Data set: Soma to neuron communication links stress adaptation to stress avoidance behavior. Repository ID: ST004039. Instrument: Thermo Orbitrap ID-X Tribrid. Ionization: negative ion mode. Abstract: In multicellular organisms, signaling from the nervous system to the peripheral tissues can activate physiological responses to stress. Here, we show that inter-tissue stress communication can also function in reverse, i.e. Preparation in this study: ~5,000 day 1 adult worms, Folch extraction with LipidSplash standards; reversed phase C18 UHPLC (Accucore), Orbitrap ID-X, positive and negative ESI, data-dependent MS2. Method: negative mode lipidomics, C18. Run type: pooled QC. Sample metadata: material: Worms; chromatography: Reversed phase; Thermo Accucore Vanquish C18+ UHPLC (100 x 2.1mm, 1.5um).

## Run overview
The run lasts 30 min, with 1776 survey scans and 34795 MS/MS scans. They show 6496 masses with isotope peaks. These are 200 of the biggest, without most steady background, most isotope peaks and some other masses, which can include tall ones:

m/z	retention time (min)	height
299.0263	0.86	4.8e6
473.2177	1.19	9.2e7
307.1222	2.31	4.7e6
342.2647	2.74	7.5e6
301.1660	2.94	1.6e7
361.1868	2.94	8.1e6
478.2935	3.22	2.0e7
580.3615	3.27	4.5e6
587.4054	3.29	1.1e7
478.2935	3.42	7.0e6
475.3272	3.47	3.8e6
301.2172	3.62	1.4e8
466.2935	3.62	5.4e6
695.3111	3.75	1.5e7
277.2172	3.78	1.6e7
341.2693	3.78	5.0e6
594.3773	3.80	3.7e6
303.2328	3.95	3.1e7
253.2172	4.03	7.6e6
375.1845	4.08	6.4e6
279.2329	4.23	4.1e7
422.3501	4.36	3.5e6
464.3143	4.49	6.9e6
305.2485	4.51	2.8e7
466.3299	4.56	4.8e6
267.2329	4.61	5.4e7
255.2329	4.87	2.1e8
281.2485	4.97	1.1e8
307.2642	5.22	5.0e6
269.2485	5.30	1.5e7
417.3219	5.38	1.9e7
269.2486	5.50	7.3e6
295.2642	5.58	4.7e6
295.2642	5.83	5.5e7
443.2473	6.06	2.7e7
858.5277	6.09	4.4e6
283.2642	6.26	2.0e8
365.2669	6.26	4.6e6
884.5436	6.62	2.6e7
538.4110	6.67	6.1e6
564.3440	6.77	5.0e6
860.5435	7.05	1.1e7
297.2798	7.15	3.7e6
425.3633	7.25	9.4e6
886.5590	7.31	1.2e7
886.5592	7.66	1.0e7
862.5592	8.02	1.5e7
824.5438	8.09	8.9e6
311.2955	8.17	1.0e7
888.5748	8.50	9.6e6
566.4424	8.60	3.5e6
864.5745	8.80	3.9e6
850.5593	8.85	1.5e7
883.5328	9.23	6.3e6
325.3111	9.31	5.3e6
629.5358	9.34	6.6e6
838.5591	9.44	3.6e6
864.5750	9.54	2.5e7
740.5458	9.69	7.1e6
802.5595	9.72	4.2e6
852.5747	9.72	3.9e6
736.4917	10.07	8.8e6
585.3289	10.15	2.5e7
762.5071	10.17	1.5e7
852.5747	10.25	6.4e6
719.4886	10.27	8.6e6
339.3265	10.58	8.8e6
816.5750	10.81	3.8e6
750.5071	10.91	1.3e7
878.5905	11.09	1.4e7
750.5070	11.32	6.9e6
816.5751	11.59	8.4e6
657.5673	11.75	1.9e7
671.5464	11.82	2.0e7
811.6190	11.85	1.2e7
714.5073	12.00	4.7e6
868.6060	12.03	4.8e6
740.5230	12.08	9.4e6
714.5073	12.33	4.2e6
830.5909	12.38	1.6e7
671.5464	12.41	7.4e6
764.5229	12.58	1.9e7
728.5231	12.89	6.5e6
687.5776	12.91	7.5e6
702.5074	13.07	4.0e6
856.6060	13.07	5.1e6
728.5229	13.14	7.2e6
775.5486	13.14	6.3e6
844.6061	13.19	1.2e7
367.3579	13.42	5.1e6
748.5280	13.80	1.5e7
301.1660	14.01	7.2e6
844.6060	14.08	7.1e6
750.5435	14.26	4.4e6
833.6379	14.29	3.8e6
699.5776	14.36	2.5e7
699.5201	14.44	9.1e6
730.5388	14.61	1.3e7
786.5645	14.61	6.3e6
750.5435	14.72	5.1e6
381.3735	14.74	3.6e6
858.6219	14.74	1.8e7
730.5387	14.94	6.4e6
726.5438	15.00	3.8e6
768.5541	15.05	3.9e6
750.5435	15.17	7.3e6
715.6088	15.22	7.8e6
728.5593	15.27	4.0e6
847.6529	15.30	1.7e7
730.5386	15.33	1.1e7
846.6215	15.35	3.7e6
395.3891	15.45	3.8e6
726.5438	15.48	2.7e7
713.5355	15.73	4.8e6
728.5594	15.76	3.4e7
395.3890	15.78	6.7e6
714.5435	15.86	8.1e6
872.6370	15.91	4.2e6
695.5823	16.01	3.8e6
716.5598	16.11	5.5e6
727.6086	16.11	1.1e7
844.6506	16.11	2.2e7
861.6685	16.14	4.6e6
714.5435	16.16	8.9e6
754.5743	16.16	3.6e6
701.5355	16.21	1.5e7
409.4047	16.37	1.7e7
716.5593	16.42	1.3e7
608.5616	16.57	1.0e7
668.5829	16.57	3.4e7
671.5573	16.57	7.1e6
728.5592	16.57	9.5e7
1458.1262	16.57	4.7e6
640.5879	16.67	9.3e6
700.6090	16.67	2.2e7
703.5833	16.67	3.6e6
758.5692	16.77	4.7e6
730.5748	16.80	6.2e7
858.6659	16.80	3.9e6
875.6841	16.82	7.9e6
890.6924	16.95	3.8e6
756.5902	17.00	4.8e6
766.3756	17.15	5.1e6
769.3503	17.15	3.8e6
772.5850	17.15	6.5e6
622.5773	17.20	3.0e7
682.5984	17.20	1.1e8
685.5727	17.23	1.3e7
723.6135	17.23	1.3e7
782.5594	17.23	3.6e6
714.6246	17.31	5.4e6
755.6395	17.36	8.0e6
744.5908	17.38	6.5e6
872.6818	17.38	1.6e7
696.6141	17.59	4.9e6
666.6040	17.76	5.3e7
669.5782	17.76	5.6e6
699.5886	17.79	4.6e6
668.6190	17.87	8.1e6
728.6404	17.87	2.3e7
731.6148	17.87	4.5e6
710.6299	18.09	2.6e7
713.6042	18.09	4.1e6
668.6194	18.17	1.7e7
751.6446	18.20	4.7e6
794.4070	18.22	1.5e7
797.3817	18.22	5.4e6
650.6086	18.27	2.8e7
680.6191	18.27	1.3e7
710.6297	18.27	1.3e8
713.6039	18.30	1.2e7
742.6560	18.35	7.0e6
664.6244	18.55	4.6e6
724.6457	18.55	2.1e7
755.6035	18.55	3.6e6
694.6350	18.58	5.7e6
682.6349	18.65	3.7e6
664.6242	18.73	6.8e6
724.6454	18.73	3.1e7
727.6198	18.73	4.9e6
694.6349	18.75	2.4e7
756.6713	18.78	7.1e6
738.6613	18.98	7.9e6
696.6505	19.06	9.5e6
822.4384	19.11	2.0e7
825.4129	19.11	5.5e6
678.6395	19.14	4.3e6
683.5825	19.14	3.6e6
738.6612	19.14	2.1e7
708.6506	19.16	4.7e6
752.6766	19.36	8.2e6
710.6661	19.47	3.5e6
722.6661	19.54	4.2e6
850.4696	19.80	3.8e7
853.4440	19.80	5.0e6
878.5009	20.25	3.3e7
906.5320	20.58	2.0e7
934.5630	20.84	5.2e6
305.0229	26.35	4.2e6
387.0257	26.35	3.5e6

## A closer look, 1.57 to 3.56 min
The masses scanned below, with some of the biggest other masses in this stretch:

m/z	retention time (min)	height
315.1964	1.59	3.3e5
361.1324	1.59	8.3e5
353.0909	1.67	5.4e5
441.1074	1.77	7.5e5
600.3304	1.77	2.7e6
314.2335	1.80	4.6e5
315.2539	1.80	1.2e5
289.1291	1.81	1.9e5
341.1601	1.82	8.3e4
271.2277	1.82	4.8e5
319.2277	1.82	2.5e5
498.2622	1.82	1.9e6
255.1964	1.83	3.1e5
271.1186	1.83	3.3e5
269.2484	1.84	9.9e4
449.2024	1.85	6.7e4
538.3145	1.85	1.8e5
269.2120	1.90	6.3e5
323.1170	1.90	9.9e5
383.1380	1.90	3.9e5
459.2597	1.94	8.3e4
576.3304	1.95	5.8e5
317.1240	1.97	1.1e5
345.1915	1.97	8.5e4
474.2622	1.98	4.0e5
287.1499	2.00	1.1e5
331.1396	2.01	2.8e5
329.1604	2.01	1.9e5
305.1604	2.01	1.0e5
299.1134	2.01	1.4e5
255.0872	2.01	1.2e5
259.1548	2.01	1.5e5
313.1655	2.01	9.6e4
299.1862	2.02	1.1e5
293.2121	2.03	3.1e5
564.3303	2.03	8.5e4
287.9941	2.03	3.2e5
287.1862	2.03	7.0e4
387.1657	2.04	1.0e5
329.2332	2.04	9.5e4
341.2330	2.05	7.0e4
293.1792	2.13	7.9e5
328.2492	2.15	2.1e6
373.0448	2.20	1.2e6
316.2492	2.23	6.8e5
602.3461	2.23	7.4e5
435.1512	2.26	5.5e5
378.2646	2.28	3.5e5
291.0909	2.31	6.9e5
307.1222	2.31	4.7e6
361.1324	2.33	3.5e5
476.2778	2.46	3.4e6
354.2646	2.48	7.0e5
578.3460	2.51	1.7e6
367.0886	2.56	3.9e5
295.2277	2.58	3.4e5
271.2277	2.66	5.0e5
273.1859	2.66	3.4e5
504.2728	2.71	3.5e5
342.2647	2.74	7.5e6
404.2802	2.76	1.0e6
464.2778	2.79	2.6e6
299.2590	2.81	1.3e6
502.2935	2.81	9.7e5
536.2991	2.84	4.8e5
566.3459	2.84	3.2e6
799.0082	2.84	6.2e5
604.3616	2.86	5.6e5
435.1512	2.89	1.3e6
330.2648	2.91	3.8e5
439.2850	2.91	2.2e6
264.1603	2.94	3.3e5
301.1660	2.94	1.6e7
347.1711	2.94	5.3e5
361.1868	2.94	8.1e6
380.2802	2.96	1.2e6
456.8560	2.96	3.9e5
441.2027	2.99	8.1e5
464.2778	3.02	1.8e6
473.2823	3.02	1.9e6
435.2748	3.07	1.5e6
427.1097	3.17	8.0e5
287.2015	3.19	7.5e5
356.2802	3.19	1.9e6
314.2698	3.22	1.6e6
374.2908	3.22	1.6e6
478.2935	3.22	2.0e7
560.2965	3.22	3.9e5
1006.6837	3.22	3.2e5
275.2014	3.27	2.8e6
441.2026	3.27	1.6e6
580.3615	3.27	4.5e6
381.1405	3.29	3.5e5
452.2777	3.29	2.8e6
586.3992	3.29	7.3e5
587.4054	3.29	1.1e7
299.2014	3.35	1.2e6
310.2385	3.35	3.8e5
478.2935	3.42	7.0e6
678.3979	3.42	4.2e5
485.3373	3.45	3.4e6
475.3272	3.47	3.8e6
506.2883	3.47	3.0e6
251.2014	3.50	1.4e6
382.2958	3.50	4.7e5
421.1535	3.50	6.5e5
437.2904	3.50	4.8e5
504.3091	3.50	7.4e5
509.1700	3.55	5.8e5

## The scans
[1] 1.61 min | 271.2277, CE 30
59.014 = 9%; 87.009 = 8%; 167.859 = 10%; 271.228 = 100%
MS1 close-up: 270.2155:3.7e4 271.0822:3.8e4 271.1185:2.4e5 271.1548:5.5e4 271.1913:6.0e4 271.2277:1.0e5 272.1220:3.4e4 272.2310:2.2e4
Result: Best ion formula, uncertain: C16H31O3-. The spectrum may be mixed.
Fragment ions:
  m/z 59.014 C2H3O2-
  m/z 87.009 C3H3O3-
  m/z 271.228 C16H31O3- (precursor)

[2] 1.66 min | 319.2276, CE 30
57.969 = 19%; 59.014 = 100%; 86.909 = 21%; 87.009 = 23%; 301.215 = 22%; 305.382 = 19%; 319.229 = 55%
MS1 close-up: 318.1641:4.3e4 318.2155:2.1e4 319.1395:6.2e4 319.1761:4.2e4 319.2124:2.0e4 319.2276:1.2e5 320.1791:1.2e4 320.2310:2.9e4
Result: Ion C20H31O3-, likely [M-H]- of C20H32O3; structure open. This scan alone may not settle the call. The spectrum may be mixed.
Fragment ions:
  m/z 59.014 C2H3O2-
  m/z 87.009 C3H3O3-
  m/z 319.229 C20H31O3- (precursor)

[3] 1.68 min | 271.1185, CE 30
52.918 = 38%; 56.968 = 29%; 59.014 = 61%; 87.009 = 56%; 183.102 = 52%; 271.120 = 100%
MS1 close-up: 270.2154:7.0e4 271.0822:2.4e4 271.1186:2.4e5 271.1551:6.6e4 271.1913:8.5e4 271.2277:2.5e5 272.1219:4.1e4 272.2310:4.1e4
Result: Best ion formula, uncertain: C13H19O6-. The spectrum may be mixed.
Fragment ions:
  m/z 59.014 C2H3O2-
  m/z 87.009 C3H3O3-
  m/z 183.102 C10H15O3-
  m/z 271.120 C13H19O6- (precursor)

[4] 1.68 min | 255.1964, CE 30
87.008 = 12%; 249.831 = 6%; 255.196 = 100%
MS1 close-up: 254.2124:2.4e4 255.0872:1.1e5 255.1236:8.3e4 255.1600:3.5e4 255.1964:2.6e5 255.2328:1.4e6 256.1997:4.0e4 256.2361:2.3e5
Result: The ion is C15H27O3-. This scan alone may not settle the call. The spectrum may be mixed.
Fragment ions:
  m/z 87.008 C3H3O3-
  m/z 255.196 C15H27O3- (precursor)

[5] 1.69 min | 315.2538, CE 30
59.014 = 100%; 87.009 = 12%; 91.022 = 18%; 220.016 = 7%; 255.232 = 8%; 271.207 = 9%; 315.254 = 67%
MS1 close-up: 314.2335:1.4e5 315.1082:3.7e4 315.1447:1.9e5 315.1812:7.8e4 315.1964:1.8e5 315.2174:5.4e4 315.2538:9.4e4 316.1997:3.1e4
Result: Best ion formula, uncertain: C18H35O4-. The spectrum may be mixed.
Fragment ions:
  m/z 59.014 C2H3O2-
  m/z 87.009 C3H3O3-
  m/z 255.232 C16H31O2-
  m/z 315.254 C18H35O4- (precursor)

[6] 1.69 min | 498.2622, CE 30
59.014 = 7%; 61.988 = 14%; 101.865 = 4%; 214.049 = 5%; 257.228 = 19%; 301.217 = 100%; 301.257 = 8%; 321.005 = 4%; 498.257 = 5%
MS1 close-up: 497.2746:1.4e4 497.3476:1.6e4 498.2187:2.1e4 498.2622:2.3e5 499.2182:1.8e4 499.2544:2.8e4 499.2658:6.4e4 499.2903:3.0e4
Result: LPE 20:5, C25H42NO7P, [M-H]-; lysophosphatidylethanolamine by its class-specific fragments. Double-bond position and branching are not determined.
Fragment ions:
  m/z 59.014 C2H3O2-
  m/z 214.049 C5H13NO6P-
  m/z 257.228 C19H29-
  m/z 301.217 C20H29O2-
  m/z 498.257 C25H41NO7P- (precursor)

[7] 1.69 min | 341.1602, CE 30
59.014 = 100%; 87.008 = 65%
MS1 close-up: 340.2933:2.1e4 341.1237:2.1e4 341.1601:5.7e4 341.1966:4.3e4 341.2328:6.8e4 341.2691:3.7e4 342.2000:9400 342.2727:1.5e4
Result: The ion is C17H25O7-.
Fragment ions:
  m/z 59.014 C2H3O2-
  m/z 87.008 C3H3O3-

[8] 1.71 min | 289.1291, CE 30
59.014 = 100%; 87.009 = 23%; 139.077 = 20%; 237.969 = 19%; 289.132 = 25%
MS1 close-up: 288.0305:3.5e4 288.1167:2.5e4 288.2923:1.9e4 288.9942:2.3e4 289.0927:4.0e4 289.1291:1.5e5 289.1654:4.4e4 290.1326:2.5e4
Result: Best ion formula, uncertain: C13H21O7-.
Fragment ions:
  m/z 59.014 C2H3O2-
  m/z 87.009 C3H3O3-
  m/z 139.077 C8H11O2-
  m/z 289.132 C13H21O7- (precursor)

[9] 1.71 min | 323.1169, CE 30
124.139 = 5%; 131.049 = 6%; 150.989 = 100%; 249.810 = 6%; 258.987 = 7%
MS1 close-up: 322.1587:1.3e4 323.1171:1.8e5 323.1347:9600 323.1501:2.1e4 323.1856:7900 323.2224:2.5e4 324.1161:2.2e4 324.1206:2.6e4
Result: Tentative formulas, best first: C13H23O7S-, score 0.49. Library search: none.

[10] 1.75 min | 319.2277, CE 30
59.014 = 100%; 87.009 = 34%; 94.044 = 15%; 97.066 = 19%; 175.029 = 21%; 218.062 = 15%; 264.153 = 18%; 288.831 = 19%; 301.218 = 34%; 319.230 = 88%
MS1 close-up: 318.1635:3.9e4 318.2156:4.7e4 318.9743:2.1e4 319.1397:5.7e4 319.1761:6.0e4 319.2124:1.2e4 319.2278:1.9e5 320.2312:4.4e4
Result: Ion C20H31O3-, likely [M-H]- of C20H32O3; structure open.
Fragment ions:
  m/z 59.014 C2H3O2-
  m/z 87.009 C3H3O3-
  m/z 97.066 C6H9O-
  m/z 301.218 C20H29O2-
  m/z 319.230 C20H31O3- (precursor)

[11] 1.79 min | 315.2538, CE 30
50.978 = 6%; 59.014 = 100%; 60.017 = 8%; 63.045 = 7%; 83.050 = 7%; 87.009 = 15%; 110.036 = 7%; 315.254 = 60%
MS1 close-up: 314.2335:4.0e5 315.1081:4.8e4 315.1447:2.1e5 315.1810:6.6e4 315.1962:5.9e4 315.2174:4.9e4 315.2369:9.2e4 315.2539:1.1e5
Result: The ion is C18H35O4-.
Fragment ions:
  m/z 59.014 C2H3O2-
  m/z 63.045 C2H7O2-
  m/z 83.050 C5H7O-
  m/z 87.009 C3H3O3-
  m/z 315.254 C18H35O4- (precursor)

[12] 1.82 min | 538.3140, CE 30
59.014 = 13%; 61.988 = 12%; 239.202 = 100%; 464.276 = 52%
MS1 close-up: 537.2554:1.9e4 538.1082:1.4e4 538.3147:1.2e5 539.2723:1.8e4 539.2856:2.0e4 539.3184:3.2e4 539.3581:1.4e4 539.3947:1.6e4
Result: The ion is C25H49NO9P-.
Fragment ions:
  m/z 59.014 C2H3O2-
  m/z 239.202 C15H27O2-

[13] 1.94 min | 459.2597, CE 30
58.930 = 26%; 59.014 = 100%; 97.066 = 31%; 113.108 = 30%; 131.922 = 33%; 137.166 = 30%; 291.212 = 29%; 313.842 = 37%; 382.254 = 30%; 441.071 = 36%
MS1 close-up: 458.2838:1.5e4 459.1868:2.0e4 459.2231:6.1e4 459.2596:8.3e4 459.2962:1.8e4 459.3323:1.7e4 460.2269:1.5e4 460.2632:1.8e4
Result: Best ion formula, uncertain: C23H39O9-. This ion alone may not settle the call. Much of the strong signal is not assigned to this ion. The spectrum may be mixed.

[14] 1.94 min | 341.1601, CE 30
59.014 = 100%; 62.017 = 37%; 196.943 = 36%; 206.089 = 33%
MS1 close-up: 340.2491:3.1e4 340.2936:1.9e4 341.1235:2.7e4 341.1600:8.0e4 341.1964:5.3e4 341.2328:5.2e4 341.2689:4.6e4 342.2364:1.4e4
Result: The ion is C17H25O7-. This scan alone may not settle the call. The spectrum may be mixed.
Fragment ions:
  m/z 59.014 C2H3O2-

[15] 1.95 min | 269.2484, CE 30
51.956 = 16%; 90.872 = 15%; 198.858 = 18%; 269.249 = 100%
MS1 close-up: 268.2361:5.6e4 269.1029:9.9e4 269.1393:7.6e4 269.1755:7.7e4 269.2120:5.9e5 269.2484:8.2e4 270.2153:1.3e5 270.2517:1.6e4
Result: Best ion formula, uncertain: C17H33O2-. The spectrum may be mixed.

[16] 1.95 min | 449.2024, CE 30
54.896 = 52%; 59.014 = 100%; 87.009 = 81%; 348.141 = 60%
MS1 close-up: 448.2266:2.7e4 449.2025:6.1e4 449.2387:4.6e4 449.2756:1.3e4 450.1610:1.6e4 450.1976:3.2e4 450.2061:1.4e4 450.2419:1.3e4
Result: Best ion formula, uncertain: C20H33O11-.
Fragment ions:
  m/z 59.014 C2H3O2-
  m/z 87.009 C3H3O3-

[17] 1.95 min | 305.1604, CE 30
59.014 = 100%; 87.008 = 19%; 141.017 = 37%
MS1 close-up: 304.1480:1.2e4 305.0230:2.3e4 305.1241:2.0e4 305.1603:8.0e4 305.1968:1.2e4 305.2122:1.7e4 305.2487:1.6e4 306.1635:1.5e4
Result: Best ion formula, uncertain: C14H25O7-. The spectrum may be mixed.
Fragment ions:
  m/z 59.014 C2H3O2-
  m/z 87.008 C3H3O3-

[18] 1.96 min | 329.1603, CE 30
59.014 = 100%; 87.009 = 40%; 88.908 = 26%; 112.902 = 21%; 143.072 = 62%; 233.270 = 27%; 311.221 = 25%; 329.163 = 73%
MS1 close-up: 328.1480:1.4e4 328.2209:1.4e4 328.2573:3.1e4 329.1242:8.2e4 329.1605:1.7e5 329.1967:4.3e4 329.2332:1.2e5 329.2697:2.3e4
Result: Tentative formulas, best first: C16H25O7-, score 0.64. If C16H25O7-: fragment formulas: 143.072 C7H11O3-, 87.009 C3H3O3-, 59.014 C2H3O2-. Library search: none. The spectrum may be mixed.

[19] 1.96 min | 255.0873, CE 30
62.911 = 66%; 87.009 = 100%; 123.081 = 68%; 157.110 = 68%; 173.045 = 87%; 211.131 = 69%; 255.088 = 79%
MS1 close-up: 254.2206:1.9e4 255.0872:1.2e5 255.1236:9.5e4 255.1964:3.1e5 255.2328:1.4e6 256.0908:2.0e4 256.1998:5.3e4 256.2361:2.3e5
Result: Best ion formula, uncertain: C12H15O6-. This scan alone may not settle the call. The spectrum may be mixed.
Fragment ions:
  m/z 87.009 C3H3O3-
  m/z 123.081 C8H11O-
  m/z 173.045 C7H9O5-
  m/z 255.088 C12H15O6- (precursor)

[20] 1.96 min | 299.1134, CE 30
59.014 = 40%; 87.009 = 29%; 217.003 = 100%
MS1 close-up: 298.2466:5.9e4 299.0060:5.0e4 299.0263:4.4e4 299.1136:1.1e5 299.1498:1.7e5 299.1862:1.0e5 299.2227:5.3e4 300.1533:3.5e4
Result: Best ion formula, uncertain: C14H19O7-. This ion alone may not settle the call. The spectrum may be mixed.

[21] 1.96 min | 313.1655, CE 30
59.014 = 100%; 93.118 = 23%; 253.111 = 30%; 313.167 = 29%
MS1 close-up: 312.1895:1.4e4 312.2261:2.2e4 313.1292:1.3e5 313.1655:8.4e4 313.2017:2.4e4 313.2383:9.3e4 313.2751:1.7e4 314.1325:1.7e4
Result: Best ion formula, uncertain: C16H25O6-. The spectrum may be mixed.
Fragment ions:
  m/z 59.014 C2H3O2-
  m/z 313.167 C16H25O6- (precursor)

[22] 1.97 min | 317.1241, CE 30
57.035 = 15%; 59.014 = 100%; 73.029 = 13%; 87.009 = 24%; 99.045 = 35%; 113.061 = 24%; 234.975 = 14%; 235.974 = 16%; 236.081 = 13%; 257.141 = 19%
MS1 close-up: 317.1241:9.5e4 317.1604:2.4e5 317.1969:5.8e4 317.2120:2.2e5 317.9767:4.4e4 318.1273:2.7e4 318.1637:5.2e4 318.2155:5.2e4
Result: The ion is C14H21O8-. This scan alone may not settle the call. The spectrum may be mixed.
Fragment ions:
  m/z 57.035 C3H5O-
  m/z 59.014 C2H3O2-
  m/z 73.029 C3H5O2-
  m/z 87.009 C3H3O3-
  m/z 99.045 C5H7O2-
  m/z 113.061 C6H9O2-

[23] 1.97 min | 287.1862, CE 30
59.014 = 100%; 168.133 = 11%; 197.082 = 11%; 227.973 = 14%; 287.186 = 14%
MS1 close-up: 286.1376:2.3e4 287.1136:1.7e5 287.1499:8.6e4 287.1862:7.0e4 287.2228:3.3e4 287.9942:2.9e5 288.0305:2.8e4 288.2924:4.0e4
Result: The ion is C15H27O5-. This scan alone may not settle the call. The spectrum may be mixed.
Fragment ions:
  m/z 59.014 C2H3O2-
  m/z 287.186 C15H27O5- (precursor)

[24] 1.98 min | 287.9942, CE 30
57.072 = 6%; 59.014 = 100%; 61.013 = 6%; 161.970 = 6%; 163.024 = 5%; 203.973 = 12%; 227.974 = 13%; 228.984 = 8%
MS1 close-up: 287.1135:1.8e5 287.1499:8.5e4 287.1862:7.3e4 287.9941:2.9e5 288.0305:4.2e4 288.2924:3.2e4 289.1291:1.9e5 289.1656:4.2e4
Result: Losses from the precursor: C2H4O2 to 227.974. Tentative formulas, best first: C8H8N3O5P2-, score 0.24; C10H8Cl2N3O3-, score 0.08. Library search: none.

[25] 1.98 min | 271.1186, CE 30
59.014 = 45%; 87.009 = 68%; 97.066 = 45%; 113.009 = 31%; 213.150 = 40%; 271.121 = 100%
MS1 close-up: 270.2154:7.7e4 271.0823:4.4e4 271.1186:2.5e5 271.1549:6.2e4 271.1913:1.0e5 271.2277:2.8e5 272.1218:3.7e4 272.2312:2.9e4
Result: Best ion formula, uncertain: C13H19O6-. The spectrum may be mixed.
Fragment ions:
  m/z 59.014 C2H3O2-
  m/z 87.009 C3H3O3-
  m/z 97.066 C6H9O-
  m/z 271.121 C13H19O6- (precursor)

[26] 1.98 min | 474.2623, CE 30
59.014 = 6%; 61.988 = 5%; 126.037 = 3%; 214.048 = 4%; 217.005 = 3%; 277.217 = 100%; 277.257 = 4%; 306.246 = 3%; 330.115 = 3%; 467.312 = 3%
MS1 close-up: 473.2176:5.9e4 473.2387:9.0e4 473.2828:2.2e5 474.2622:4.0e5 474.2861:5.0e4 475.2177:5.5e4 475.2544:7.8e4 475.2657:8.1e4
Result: LPE 18:3, C23H42NO7P, [M-H]-; lysophosphatidylethanolamine by its class-specific fragments. The chain is known only by its carbons and double bonds.
Fragment ions:
  m/z 59.014 C2H3O2-
  m/z 214.048 C5H13NO6P-
  m/z 277.217 C18H29O2-

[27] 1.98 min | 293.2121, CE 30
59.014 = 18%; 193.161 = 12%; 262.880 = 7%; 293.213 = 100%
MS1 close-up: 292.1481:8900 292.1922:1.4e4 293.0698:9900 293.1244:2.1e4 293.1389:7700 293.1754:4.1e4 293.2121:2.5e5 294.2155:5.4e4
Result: Best ion formula, uncertain: C18H29O3-.

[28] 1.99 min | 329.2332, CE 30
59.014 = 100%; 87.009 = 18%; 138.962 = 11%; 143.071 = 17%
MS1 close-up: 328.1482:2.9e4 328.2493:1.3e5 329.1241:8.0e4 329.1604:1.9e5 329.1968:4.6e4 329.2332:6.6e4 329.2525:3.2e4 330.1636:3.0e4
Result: Best ion formula, uncertain: C18H33O5-. The spectrum may be mixed.
Fragment ions:
  m/z 59.014 C2H3O2-
  m/z 87.009 C3H3O3-
  m/z 143.071 C7H11O3-

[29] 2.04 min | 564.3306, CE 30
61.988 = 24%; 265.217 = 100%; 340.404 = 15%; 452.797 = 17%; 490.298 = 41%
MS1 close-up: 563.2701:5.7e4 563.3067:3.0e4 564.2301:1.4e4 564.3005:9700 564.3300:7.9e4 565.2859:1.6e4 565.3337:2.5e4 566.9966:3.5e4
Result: The ion is C27H51NO9P-.
Fragment ions:
  m/z 265.217 C17H29O2-

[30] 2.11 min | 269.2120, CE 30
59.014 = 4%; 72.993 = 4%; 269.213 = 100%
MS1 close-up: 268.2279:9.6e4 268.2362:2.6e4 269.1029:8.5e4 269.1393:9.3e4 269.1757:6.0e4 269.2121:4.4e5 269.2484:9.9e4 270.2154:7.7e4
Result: The ion is C16H29O3-. This scan alone may not settle the call.
Fragment ions:
  m/z 59.014 C2H3O2-
  m/z 72.993 C2HO3-
  m/z 269.213 C16H29O3- (precursor)

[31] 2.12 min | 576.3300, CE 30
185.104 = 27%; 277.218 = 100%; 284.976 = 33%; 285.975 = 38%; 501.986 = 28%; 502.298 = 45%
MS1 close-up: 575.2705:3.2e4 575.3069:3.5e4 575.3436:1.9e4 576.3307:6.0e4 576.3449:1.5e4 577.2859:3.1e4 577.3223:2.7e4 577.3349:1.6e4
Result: Best ion formula, uncertain: C28H51NO9P-. This scan alone may not settle the call.

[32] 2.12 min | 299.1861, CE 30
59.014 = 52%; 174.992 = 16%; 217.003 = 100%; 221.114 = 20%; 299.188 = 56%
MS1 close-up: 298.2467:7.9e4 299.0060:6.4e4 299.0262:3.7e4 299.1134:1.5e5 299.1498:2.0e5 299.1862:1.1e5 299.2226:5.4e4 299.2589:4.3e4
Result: Best ion formula, uncertain: C16H27O5-. This scan alone may not settle the call. The spectrum may be mixed.

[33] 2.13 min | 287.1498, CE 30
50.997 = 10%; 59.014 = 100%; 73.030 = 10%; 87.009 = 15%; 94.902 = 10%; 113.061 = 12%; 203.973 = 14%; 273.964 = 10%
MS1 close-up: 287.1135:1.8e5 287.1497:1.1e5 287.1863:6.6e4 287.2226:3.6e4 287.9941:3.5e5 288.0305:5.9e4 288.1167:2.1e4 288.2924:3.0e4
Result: The ion is C14H23O6-. This scan alone may not settle the call. The spectrum may be mixed.
Fragment ions:
  m/z 59.014 C2H3O2-
  m/z 73.030 C3H5O2-
  m/z 87.009 C3H3O3-
  m/z 113.061 C6H9O2-

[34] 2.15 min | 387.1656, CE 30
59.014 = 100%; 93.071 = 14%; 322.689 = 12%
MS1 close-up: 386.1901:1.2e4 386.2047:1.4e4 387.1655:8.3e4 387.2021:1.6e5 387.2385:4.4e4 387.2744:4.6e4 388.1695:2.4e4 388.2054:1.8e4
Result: The ion is C18H27O9-.
Fragment ions:
  m/z 59.014 C2H3O2-
  m/z 93.071 C7H9-

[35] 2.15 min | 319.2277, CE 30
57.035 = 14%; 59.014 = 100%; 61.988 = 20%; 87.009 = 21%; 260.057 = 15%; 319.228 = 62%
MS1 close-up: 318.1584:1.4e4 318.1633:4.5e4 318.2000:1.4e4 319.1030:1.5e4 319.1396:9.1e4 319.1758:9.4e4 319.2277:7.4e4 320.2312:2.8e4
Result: The ion is C20H31O3-.
Fragment ions:
  m/z 57.035 C3H5O-
  m/z 59.014 C2H3O2-
  m/z 87.009 C3H3O3-
  m/z 319.228 C20H31O3- (precursor)

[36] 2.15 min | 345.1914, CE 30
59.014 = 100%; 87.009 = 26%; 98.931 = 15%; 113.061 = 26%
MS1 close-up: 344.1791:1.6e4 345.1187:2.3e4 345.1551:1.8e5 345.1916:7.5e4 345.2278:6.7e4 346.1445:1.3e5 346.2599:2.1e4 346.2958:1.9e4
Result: The ion is C17H29O7-.
Fragment ions:
  m/z 59.014 C2H3O2-
  m/z 87.009 C3H3O3-
  m/z 113.061 C6H9O2-

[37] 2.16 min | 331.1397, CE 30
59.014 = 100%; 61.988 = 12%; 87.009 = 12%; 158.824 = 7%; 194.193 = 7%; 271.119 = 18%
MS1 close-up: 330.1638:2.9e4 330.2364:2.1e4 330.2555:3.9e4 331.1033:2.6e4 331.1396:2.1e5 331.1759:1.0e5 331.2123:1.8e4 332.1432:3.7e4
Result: The ion is C15H23O8-.
Fragment ions:
  m/z 59.014 C2H3O2-
  m/z 87.009 C3H3O3-
  m/z 271.119 C13H19O6-

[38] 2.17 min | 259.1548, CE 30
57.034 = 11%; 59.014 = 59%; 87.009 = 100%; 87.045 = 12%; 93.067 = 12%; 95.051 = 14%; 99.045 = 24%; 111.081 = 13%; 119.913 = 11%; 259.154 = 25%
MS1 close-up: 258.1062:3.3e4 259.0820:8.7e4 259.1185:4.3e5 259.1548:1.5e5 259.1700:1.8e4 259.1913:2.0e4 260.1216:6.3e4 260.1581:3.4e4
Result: The ion is C13H23O5-.
Fragment ions:
  m/z 57.034 C3H5O-
  m/z 59.014 C2H3O2-
  m/z 87.009 C3H3O3-
  m/z 87.045 C4H7O2-
  m/z 95.051 C6H7O-
  m/z 99.045 C5H7O2-
  m/z 111.081 C7H11O-
  m/z 259.154 C13H23O5- (precursor)

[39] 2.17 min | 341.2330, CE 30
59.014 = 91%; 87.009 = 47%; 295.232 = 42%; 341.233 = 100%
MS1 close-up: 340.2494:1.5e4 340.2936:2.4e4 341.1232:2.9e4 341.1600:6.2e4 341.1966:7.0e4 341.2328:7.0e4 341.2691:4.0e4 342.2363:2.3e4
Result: The ion is C19H33O5-.
Fragment ions:
  m/z 59.014 C2H3O2-
  m/z 87.009 C3H3O3-
  m/z 341.233 C19H33O5- (precursor)

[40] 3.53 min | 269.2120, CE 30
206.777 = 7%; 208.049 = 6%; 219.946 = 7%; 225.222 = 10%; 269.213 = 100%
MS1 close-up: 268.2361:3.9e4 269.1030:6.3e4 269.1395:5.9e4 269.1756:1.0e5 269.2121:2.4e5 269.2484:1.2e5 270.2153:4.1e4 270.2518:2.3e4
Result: The ion is C16H29O3-. The spectrum may be mixed.

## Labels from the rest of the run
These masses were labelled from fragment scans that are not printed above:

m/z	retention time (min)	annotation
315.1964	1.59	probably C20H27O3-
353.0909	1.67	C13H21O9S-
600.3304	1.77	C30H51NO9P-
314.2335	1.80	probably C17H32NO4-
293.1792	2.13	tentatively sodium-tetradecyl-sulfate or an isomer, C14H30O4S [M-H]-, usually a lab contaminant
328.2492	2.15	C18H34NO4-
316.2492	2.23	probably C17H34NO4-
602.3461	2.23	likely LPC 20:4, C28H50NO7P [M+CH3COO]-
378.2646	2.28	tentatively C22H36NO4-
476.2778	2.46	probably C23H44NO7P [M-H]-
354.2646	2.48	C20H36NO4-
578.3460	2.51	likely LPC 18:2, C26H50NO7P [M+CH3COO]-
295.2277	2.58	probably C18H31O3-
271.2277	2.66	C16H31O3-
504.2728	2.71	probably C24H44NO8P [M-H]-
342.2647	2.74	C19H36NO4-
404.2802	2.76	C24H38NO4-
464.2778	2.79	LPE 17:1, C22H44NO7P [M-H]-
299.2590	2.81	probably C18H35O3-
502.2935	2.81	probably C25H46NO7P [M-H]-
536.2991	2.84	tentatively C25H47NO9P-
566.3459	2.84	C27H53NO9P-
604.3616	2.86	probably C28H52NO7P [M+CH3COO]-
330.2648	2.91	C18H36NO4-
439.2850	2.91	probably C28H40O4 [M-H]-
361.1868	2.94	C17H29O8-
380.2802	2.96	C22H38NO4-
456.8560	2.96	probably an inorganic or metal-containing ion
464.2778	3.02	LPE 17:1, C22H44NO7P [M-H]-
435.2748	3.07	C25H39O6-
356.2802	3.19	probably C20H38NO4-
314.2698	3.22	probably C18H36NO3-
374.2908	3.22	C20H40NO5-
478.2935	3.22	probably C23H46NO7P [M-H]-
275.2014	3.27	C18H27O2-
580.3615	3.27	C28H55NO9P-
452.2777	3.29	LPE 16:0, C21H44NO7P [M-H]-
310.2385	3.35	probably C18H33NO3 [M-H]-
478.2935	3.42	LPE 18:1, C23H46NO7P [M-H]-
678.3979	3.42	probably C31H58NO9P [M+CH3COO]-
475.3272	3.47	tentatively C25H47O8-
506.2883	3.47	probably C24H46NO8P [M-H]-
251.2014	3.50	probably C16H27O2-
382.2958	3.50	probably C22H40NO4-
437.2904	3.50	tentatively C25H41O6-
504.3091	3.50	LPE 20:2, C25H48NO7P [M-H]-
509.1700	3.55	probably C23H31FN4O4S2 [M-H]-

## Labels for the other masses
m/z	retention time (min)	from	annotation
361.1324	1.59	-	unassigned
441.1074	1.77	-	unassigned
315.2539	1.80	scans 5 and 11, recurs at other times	tentatively C18H35O4- (the spectrum may be mixed) (perhaps background, or a peak's tail)
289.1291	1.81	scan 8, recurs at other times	tentatively C13H21O7- (perhaps background, or a peak's tail)
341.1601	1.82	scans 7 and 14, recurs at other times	C17H25O7- (perhaps background, or a peak's tail)
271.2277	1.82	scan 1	tentatively C16H31O3- (the spectrum may be mixed)
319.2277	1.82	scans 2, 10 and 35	probably C20H32O3 [M-H]- (the spectrum may be mixed)
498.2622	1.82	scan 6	LPE 20:5, C25H42NO7P [M-H]-
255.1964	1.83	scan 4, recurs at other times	probably C15H27O3- (the spectrum may be mixed) (perhaps background, or a peak's tail)
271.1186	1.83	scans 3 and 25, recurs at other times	tentatively C13H19O6- (the spectrum may be mixed) (perhaps background, or a peak's tail)
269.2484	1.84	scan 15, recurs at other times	tentatively C17H33O2- (the spectrum may be mixed) (perhaps background, or a peak's tail)
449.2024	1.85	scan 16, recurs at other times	tentatively C20H33O11- (perhaps background, or a peak's tail)
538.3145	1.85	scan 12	C25H49NO9P-
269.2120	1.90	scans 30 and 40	probably C16H29O3-
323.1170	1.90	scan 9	unassigned
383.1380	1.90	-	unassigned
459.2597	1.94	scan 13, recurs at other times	tentatively C23H39O9- (the spectrum may be mixed) (perhaps background, or a peak's tail)
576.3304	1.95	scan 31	tentatively C28H51NO9P-
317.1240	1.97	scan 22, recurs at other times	probably C14H21O8- (the spectrum may be mixed) (perhaps background, or a peak's tail)
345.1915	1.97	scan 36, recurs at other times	C17H29O7- (perhaps background, or a peak's tail)
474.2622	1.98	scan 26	LPE 18:3, C23H42NO7P [M-H]-
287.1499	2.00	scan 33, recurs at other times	probably C14H23O6- (the spectrum may be mixed) (perhaps background, or a peak's tail)
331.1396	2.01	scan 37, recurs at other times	C15H23O8- (perhaps background, or a peak's tail)
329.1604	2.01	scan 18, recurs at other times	unassigned (perhaps background, or a peak's tail)
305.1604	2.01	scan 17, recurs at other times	tentatively C14H25O7- (the spectrum may be mixed) (perhaps background, or a peak's tail)
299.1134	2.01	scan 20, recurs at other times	tentatively C14H19O7- (the spectrum may be mixed) (perhaps background, or a peak's tail)
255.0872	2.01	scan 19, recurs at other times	tentatively C12H15O6- (the spectrum may be mixed) (perhaps background, or a peak's tail)
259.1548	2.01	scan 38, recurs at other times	C13H23O5- (perhaps background, or a peak's tail)
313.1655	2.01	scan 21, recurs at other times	tentatively C16H25O6- (the spectrum may be mixed) (perhaps background, or a peak's tail)
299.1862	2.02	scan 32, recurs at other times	tentatively C16H27O5- (the spectrum may be mixed) (perhaps background, or a peak's tail)
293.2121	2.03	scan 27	tentatively C18H29O3-
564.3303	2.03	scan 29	C27H51NO9P-
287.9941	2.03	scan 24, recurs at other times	unassigned (perhaps background, or a peak's tail)
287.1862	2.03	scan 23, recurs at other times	probably C15H27O5- (the spectrum may be mixed) (perhaps background, or a peak's tail)
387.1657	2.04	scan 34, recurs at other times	C18H27O9- (perhaps background, or a peak's tail)
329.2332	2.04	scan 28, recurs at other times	tentatively C18H33O5- (the spectrum may be mixed) (perhaps background, or a peak's tail)
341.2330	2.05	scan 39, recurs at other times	C19H33O5- (perhaps background, or a peak's tail)
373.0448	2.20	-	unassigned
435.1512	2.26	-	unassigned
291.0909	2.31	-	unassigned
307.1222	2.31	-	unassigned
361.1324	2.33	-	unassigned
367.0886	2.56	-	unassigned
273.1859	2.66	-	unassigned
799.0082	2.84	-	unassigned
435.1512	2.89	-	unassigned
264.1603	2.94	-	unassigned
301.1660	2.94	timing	probably [M-H]- of the molecule that gives 361.1868 (C15H26O6)
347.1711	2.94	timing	probably [M+HCOO]- of the molecule that gives 361.1868 (C15H26O6)
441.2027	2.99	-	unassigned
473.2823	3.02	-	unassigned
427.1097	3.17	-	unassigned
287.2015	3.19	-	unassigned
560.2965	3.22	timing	probably [M-H+CH3COONa]- of the molecule that gives 478.2935 (C23H46NO7P)
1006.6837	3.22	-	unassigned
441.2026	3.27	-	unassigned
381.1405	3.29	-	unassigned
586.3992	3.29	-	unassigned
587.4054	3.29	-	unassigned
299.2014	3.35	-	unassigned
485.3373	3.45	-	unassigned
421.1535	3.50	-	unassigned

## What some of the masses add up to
- At 2.94 min, 3 masses probably come from one molecule, C15H26O6: 361.1868 [M+CH3COO]-, 301.1660 [M-H]- and 347.1711 [M+HCOO]-.
- At 3.22 min, 2 masses probably come from one molecule, C23H46NO7P: 478.2935 [M-H]- and 560.2965 [M-H+CH3COONa]-.